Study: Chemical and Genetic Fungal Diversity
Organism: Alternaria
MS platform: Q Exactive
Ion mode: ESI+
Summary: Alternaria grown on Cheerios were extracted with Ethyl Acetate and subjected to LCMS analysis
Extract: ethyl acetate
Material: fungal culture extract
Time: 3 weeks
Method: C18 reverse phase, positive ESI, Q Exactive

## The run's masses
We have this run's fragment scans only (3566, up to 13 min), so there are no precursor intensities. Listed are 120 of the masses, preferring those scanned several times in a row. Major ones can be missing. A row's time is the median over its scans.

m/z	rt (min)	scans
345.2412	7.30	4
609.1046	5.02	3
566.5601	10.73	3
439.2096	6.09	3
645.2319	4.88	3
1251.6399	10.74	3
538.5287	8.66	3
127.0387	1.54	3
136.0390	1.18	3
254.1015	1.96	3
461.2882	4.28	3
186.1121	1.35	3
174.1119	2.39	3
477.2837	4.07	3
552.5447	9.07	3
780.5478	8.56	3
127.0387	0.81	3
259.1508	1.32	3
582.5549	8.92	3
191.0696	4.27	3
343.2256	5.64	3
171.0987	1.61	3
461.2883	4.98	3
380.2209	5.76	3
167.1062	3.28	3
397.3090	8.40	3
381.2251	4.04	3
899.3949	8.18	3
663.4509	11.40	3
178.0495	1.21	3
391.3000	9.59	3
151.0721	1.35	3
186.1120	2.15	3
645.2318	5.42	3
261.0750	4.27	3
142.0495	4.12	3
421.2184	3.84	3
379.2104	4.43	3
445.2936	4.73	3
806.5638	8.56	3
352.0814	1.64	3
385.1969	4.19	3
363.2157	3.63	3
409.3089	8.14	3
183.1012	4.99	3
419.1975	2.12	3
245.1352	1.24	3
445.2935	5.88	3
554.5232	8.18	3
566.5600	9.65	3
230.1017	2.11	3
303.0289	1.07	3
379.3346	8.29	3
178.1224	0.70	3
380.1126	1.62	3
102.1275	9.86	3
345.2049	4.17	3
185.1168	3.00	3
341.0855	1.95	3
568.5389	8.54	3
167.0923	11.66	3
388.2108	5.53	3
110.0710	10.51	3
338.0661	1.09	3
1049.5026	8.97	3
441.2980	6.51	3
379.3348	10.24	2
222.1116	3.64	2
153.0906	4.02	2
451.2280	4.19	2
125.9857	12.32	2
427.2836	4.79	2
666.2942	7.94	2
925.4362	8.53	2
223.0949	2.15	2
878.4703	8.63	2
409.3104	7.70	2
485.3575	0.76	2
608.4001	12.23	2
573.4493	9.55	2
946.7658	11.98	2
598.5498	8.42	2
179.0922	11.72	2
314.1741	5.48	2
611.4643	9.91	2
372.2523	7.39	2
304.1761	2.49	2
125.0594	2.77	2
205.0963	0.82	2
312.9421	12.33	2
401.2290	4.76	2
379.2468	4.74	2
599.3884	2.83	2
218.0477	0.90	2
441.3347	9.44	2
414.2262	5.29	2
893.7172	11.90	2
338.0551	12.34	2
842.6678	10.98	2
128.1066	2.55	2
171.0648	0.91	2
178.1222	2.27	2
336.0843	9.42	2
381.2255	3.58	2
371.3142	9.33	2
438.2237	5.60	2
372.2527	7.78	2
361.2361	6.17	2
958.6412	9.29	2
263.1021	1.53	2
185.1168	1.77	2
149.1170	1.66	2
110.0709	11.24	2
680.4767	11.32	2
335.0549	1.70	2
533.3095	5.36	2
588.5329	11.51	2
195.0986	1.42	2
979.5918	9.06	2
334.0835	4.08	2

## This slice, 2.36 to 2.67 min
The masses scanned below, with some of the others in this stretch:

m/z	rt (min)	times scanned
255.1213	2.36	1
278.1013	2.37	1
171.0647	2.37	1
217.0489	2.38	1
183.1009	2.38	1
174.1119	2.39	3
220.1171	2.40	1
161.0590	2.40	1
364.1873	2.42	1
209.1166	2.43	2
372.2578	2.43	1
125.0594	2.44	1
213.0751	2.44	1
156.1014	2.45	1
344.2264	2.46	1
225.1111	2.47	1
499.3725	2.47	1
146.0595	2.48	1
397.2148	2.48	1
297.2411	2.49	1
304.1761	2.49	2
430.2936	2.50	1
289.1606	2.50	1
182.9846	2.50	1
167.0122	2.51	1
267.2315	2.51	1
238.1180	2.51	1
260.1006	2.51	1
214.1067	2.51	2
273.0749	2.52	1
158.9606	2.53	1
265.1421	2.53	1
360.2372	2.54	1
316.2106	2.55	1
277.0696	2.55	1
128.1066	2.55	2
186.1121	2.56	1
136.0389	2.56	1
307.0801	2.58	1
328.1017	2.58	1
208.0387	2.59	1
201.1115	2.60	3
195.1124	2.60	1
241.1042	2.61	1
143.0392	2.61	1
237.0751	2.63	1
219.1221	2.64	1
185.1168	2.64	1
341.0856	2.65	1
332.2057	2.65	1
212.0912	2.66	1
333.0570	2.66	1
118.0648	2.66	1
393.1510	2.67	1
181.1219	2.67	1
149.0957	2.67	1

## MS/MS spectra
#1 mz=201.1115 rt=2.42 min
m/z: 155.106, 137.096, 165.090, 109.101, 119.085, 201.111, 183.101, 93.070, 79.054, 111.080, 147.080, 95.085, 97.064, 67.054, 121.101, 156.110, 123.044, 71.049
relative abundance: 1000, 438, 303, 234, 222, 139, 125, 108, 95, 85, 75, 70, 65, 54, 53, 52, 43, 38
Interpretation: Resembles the [M+H-H2O]+ spectrum of Sebacic acid (O=C(O)CCCCCCCCC(=O)O, m/z 185.1172); the precursor differs by +O. 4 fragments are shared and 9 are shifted. That gives C10H17O4+. Most simply an extra oxygen (hydroxylated or oxidized form), position undetermined. The link is tentative.

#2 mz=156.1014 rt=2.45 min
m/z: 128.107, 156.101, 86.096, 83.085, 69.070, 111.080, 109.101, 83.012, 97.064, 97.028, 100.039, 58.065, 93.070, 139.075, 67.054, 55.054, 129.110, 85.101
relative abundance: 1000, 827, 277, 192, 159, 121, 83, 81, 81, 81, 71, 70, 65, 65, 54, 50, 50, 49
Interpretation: Ion C8H14NO2+, likely [M+H]+ of C8H13NO2; structure open.
Structure candidates for C8H13NO2 [M+H]+, most likely first: Bemegride, CCC1(C)CC(=O)NC(=O)C1, p=0.09; 3-hydroxy-2-(2-methylpropyl)-1,2-dihydropyrrol-5-one, CC(C)CC1NC(=O)C=C1O, p=0.09; 3-butan-2-ylpyrrolidine-2,5-dione, CCC(C)C1CC(=O)NC1=O, p=0.09; none of these, p=0.73

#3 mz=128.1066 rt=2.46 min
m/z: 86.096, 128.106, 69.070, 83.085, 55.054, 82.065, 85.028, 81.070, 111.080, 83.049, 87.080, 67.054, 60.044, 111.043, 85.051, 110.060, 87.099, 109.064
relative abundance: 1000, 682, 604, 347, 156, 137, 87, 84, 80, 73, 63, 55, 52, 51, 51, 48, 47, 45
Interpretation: Composition C7H14NO+; not identified further.
Structure candidates, most likely first: 3-Amino-5-methylhexanoic acid, CC(C)CC(N)CC(=O)O as [M+H-H2O]+, p=0.24; 4-butylazetidin-2-one, CCCCC1CC(=O)N1 as [M+H]+, p=0.05; 3-Amino-4-methylhexanoic acid, CCC(C)C(N)CC(=O)O as [M+H-H2O]+, p=0.04; 4-(2-methylpropyl)azetidin-2-one, CC(C)CC1CC(=O)N1 as [M+H]+, p=0.03; none of these, p=0.64

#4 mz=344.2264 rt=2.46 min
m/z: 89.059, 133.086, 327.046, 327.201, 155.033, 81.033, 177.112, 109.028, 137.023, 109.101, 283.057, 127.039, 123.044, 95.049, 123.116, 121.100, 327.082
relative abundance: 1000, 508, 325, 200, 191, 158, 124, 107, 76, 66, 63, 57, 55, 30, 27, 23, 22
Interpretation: Neutral losses: NH3 to 327.201. Likely heptaethylene glycol, OCCOCCOCCOCCOCCOCCOCCO (C14H30O8, [M+NH4]+). Class: Organooxygen compounds.
Structure candidates for C14H30O8 [M+NH4]+, most likely first: heptaethylene glycol, OCCOCCOCCOCCOCCOCCOCCO, p=0.88; none of these, p=0.12

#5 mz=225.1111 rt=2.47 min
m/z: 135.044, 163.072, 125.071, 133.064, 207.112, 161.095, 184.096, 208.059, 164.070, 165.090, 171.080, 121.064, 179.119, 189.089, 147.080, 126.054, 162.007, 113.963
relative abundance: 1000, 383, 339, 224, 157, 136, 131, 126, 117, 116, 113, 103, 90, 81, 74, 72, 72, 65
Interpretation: Neutral losses: 3 H2O to 171.080, C2H4O2 to 165.090, CH2O2 + H2O to 161.095. Composition C12H17O4+; not identified further. A better scan would help confirm this.

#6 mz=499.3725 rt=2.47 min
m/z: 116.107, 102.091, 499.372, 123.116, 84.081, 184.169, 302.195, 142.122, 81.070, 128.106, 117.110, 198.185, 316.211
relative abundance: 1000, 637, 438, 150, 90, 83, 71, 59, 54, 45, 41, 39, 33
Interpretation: Ion C27H51N2O6+, likely [M+H]+ of C27H50N2O6; structure open.

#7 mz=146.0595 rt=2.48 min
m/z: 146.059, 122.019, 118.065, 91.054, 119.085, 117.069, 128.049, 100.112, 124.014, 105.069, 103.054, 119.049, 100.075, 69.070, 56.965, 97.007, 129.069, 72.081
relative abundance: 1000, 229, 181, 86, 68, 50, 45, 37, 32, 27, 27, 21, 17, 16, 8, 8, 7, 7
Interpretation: Neutral losses: H2O to 128.049, CO to 118.065, HNCO to 103.054. Assigned ions: 118.065 C8H8N+, 91.054 C7H7+. Ion formula probably C9H8NO+.

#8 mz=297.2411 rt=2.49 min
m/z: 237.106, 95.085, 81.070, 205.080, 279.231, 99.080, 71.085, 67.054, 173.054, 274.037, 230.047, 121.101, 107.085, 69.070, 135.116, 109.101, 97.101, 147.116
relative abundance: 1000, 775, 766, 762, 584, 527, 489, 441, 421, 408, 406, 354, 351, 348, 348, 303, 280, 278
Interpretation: Neutral losses: H2O to 279.231. By mass alone: 99.080 C6H11O+, 95.085 C7H11+, 81.070 C6H9+, 71.085 C5H11+, 67.054 C5H7+.

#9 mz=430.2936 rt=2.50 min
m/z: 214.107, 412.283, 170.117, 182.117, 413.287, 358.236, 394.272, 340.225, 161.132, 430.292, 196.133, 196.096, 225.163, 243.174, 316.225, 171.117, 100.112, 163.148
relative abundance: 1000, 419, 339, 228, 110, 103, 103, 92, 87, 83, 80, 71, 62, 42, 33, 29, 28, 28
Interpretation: C26H39NO4, [M+H]+, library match (level 2). SMILES CCC(C)c1c(O)c(C(=O)C2C3C(C)CC(C)CC3C=CC2C2(C)OC2C)c(O)n1C

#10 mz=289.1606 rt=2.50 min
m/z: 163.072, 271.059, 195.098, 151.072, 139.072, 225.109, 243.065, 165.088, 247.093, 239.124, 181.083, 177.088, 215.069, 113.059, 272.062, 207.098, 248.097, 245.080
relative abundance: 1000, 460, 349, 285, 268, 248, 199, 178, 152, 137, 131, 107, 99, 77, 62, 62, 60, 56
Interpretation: Ion C10H21N6O4+, likely [M+H]+ of C10H20N6O4; structure open.

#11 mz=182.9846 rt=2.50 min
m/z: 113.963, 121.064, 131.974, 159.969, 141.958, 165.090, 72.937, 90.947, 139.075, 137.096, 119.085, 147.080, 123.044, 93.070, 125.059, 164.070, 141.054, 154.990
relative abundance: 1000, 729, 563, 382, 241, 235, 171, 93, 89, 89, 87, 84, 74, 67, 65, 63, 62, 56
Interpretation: Probably not a sample metabolite as such: iron adduct ion, FeC5H7N2O2+. A better scan would help confirm this.

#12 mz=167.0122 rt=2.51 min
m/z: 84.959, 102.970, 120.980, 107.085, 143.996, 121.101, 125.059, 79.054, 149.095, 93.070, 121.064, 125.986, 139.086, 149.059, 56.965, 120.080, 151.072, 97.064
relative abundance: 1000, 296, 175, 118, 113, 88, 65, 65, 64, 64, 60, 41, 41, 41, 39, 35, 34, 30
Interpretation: Reads as inorganic or metal-containing ion.

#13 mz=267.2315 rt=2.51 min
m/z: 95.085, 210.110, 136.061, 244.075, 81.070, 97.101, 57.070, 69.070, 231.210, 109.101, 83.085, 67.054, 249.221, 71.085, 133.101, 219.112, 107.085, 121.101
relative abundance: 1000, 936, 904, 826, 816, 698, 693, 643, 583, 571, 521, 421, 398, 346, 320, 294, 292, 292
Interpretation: Composition C17H31O2+; not identified further.

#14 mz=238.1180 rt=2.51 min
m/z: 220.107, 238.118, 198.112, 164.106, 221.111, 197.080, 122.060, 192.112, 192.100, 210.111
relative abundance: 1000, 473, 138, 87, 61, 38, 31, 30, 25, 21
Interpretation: Fragment formulas: 220.107 C11H14N3O2+, 198.112 C10H16NO3+, 164.106 C10H14NO+. Ion formula probably C11H16N3O3+.

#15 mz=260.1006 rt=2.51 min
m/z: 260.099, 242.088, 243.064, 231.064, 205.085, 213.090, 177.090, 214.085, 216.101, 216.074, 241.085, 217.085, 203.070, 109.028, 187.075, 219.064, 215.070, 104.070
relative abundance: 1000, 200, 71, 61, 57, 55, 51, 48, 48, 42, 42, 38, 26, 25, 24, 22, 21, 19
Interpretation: Ion formula probably C11H15N3NaO3+. Another ion of the same compound would help confirm this.

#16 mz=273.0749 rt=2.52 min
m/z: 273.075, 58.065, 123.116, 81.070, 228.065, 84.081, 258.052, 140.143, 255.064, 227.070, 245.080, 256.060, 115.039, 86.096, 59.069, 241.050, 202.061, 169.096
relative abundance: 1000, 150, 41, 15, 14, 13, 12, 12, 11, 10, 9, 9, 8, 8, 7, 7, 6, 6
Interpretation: Ion formula probably C15H13O5+.

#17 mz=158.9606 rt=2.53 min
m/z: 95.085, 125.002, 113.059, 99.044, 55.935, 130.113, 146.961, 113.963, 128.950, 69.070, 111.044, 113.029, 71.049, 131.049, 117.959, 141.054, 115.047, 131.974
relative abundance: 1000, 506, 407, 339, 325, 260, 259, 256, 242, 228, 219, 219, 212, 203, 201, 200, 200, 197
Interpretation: Probably not a sample metabolite as such: iron adduct ion, FeC3H5NO3+.

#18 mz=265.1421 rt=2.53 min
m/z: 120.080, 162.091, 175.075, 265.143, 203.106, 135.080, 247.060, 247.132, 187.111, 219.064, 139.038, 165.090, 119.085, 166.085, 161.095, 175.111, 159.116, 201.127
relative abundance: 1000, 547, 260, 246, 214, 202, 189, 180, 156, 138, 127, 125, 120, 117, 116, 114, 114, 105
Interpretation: Neutral losses: H2O to 247.132, CH2O2 + H2O to 201.127, C6H10O4 to 119.085. By mass alone: 159.116 C12H15+, 139.038 C7H7O3+, 135.080 C9H11O+, 120.080 C8H10N+, 119.085 C9H11+. Possible markers: 120.080 (phenylalanine immonium).

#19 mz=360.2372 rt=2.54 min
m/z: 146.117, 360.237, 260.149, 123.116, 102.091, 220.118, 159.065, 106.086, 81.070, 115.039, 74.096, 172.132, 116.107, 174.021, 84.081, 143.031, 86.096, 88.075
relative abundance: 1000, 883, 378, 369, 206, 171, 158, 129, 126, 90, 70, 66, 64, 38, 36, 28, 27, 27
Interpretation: Ion C18H34NO6+, likely [M+H]+ of C18H33NO6; structure open.
Structure candidates for C18H33NO6 [M+H]+, most likely first: COC(=O)CCC(=O)OC1CC(C)(C)N(OCC(C)(C)O)C(C)(C)C1, p=0.04; CC(C)(O)CON1C(C)(C)CC(OC(=O)CCCC(=O)O)CC1(C)C, p=0.03; CC1(C)CC(O)CC(C)(C)N1CCOCCOC(=O)CCCC(=O)O (in silico), p=0.03; none of these, p=0.90

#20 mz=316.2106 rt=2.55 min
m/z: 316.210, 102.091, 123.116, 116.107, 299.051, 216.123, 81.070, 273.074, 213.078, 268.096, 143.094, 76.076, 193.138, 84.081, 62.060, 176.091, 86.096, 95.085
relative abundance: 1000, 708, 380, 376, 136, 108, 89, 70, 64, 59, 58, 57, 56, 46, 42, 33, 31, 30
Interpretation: [M+H]+ of C16H29NO5; a weak lead is COC(=O)CCC(=O)OCCN1C(C)(C)CC(O)CC1(C)C or something close to it.
Structure candidates for C16H29NO5 [M+H]+, most likely first: COC(=O)CCC(=O)OCCN1C(C)(C)CC(O)CC1(C)C, p=0.20; C=C(CC(=O)OC)OOCCN1C(C)(C)CC(O)CC1(C)C, p=0.06; COC(=O)CCC(=O)OCCN1C(C)(C)CCC(O)C1(C)C, p=0.05; COC(=O)CCC(=O)OC1CC(C)(C)N(CCO)C(C)(C)C1 (in silico), p=0.03; none of these, p=0.66

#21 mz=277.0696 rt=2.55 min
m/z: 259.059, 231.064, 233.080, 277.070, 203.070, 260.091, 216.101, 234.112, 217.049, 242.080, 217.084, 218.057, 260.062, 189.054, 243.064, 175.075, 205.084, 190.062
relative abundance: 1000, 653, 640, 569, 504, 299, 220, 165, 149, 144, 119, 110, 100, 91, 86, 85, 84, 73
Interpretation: Ion C14H13O6+, likely [M+H]+ of C14H12O6; structure open.

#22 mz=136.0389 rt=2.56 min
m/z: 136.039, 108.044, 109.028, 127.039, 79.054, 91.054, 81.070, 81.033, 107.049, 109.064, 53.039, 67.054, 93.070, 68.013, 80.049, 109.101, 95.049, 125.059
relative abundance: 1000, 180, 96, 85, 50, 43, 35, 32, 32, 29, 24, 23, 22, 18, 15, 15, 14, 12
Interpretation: Composition C7H6NO2+; not identified further.

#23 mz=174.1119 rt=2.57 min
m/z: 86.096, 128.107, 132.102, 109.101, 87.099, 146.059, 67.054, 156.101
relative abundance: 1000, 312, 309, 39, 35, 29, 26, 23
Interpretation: Assigned product ions: 156.101 C8H14NO2+, 132.102 C6H14NO2+, 128.107 C7H14NO+, 86.096 C5H12N+. Putatively N-acetyl-l-leucine (C8H15NO3, [M+H]+): C(C)(=O)NC(CC(C)C)C(=O)O Alternative with the same formula: N-Acetyl-D-allo-isoleucine (CCC(C)C(NC(C)=O)C(=O)O).

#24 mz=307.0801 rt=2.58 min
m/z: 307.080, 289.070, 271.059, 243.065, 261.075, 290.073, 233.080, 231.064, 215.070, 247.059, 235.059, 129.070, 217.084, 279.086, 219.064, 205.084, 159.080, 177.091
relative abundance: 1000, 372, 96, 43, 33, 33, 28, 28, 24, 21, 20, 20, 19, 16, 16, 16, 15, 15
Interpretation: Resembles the [M+H]+ spectrum of Thunberginol c (O=C1OC(c2ccc(O)cc2)Cc2cc(O)cc(O)c21, m/z 273.0757); the precursor differs by +H2O2. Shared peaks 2, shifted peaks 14. Ion C15H15O7+, neutral C15H14O7. The scaffold is a hypothesis.

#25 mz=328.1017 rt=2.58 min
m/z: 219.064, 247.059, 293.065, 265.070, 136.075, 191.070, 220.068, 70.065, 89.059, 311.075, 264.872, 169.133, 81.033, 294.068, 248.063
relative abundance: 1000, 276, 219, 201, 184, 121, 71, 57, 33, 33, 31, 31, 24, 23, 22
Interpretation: Composition C14H18NO8+; not identified further.

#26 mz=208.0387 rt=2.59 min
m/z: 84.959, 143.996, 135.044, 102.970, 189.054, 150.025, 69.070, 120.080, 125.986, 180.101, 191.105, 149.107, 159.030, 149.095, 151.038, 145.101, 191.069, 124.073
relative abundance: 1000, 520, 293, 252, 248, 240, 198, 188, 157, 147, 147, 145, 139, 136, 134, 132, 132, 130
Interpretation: Probably not a sample metabolite as such: calcium adduct ion, CaC7H10N3O2+. A better scan would help confirm this.

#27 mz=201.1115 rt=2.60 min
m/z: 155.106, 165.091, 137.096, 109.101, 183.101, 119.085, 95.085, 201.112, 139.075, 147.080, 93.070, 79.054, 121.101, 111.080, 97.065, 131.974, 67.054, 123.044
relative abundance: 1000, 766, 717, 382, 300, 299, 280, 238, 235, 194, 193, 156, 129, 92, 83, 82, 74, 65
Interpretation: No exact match. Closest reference: Sebacic acid, O=C(O)CCCCCCCCC(=O)O ([M+H-H2O]+ 185.1172), shifted by +15.9949 (+O). 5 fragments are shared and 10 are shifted. That gives C10H17O4+. The formula is firmer than the structure.

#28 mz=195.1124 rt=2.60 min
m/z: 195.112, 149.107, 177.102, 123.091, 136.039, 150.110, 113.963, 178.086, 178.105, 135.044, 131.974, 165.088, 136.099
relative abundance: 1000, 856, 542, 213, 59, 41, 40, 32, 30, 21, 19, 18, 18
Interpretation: Composition C10H15N2O2+; not identified further.
Structure candidates for C10H14N2O2 [M+H]+, most likely first: 3-ethyl-4-(1H-imidazol-5-ylmethyl)oxolan-2-one, CCC1C(=O)OCC1Cc1cnc[nH]1, p=0.11; Laccarin, CC(O)=C1C(O)=NC2C1=NCCC2C, p=0.07; 3-(4,5,6,7-tetrahydro-1H-benzimidazol-2-yl)propanoic acid, O=C(O)CCc1nc2c([nH]1)CCCC2, p=0.04; none of these, p=0.78

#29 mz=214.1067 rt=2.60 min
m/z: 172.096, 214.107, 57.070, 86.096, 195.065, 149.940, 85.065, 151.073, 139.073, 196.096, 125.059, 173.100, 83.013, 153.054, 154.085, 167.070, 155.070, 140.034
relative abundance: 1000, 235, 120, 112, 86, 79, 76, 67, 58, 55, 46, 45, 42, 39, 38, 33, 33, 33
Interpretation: Fragment formulas: 196.096 C10H14NO3+, 172.096 C8H14NO3+, 125.059 C7H9O2+, 86.096 C5H12N+, 85.065 C5H9O+, 57.070 C4H9+. Composition C10H16NO4+; not identified further.

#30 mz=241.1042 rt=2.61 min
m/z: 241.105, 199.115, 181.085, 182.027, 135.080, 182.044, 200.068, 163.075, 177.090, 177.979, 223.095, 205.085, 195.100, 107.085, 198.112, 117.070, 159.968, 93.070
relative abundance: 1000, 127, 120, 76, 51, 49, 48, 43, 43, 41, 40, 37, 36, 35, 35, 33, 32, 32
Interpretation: Neutral losses: CH2O2 to 195.100. Ion formula probably C10H18NaO5+. Another ion of the same compound would help confirm this.

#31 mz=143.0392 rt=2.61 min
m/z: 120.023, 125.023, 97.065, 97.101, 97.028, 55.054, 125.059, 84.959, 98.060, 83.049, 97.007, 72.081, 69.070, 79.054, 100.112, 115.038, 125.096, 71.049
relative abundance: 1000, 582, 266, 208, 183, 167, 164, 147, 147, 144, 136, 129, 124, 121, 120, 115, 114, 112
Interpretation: By mass alone: 98.060 C5H8NO+, 97.065 C6H9O+, 83.049 C5H7O+, 69.070 C5H9+, 55.054 C4H7+.

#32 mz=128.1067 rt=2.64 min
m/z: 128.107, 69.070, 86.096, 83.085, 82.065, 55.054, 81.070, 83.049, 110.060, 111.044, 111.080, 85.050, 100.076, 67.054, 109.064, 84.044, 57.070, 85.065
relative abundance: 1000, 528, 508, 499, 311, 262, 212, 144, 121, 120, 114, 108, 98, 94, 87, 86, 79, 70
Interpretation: Fragments: 86.096 C5H12N+, 83.085 C6H11+, 69.070 C5H9+. Composition C7H14NO+; not identified further.
Structure candidates, most likely first: 3-Amino-5-methylhexanoic acid, CC(C)CC(N)CC(=O)O as [M+H-H2O]+, p=0.24; 4-butylazetidin-2-one, CCCCC1CC(=O)N1 as [M+H]+, p=0.05; 3-Amino-4-methylhexanoic acid, CCC(C)C(N)CC(=O)O as [M+H-H2O]+, p=0.04; 4-(2-methylpropyl)azetidin-2-one, CC(C)CC1CC(=O)N1 as [M+H]+, p=0.03; none of these, p=0.64

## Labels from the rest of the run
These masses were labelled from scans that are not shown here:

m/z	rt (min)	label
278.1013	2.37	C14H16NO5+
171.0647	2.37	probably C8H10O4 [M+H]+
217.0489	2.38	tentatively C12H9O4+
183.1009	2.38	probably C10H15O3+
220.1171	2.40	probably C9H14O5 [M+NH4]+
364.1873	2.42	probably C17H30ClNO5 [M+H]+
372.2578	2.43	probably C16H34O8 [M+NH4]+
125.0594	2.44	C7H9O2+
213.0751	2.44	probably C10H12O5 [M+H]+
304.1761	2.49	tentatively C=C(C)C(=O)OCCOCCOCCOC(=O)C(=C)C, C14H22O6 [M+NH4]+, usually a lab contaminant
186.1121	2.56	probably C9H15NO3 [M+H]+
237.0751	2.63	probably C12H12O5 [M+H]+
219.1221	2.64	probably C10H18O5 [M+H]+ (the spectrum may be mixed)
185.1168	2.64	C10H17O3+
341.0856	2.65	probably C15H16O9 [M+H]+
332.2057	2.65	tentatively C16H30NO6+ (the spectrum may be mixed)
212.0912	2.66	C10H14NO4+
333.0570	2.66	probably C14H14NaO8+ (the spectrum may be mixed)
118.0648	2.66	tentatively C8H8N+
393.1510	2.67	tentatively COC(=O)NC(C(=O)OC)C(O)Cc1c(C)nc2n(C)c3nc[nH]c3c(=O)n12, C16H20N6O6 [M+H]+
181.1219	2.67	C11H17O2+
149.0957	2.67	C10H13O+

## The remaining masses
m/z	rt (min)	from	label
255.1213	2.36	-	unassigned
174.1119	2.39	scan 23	putatively N-acetyl-l-leucine or an isomer, C8H15NO3 [M+H]+
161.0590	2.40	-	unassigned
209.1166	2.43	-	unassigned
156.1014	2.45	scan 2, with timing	probably [M+H-H2O]+ of the molecule that gives 174.1119 (putatively N-acetyl-l-leucine or an isomer)
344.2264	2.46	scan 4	likely heptaethylene glycol, C14H30O8 [M+NH4]+, usually a lab contaminant
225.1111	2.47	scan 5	probably C12H17O4+
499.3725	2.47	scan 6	probably C27H50N2O6 [M+H]+
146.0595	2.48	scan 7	tentatively C9H8NO+
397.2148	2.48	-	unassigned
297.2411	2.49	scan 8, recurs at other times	unassigned (perhaps background, or a peak's tail)
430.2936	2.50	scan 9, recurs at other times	putatively CCC(C)c1c(O)c(C(=O)C2C3C(C)CC(C)CC3C=CC2C2(C)OC2C)c(O)n1C, C26H39NO4 [M+H]+ (perhaps background, or a peak's tail)
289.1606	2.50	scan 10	probably C10H20N6O4 [M+H]+
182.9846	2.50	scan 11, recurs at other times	probably an iron adduct ion (perhaps background, or a peak's tail)
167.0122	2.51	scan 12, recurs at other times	probably an inorganic or metal-containing ion (perhaps background, or a peak's tail)
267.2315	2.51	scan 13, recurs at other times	C17H31O2+ (perhaps background, or a peak's tail)
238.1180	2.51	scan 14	tentatively C11H16N3O3+
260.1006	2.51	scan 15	tentatively C11H15N3NaO3+
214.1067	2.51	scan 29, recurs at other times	C10H16NO4+ (perhaps background, or a peak's tail)
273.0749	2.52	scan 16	tentatively C15H13O5+
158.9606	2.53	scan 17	probably an iron adduct ion
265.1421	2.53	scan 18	unassigned
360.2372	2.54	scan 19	probably C18H33NO6 [M+H]+
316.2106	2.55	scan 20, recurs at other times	tentatively COC(=O)CCC(=O)OCCN1C(C)(C)CC(O)CC1(C)C or an isomer, C16H29NO5 [M+H]+, usually a lab contaminant (perhaps background, or a peak's tail)
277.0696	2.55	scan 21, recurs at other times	probably C14H12O6 [M+H]+ (perhaps background, or a peak's tail)
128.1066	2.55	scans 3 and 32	C7H14NO+
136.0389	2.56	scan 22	C7H6NO2+
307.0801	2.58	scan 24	probably C15H14O7 [M+H]+
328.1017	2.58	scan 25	C14H18NO8+
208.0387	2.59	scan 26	probably a calcium adduct ion
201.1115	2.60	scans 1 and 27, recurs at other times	C10H17O4+ (perhaps background, or a peak's tail)
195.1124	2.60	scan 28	C10H15N2O2+
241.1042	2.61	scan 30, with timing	probably [M+Na]+ of the molecule that gives 219.1221 (C10H18O5)
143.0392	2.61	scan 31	unassigned

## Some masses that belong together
- At 2.39 min, 2 masses probably come from one molecule, putatively N-acetyl-l-leucine or an isomer (C8H15NO3): 174.1119 [M+H]+ and 156.1014 [M+H-H2O]+.
- At 2.64 min, 2 masses probably come from one molecule, C10H18O5: 219.1221 [M+H]+ and 241.1042 [M+Na]+.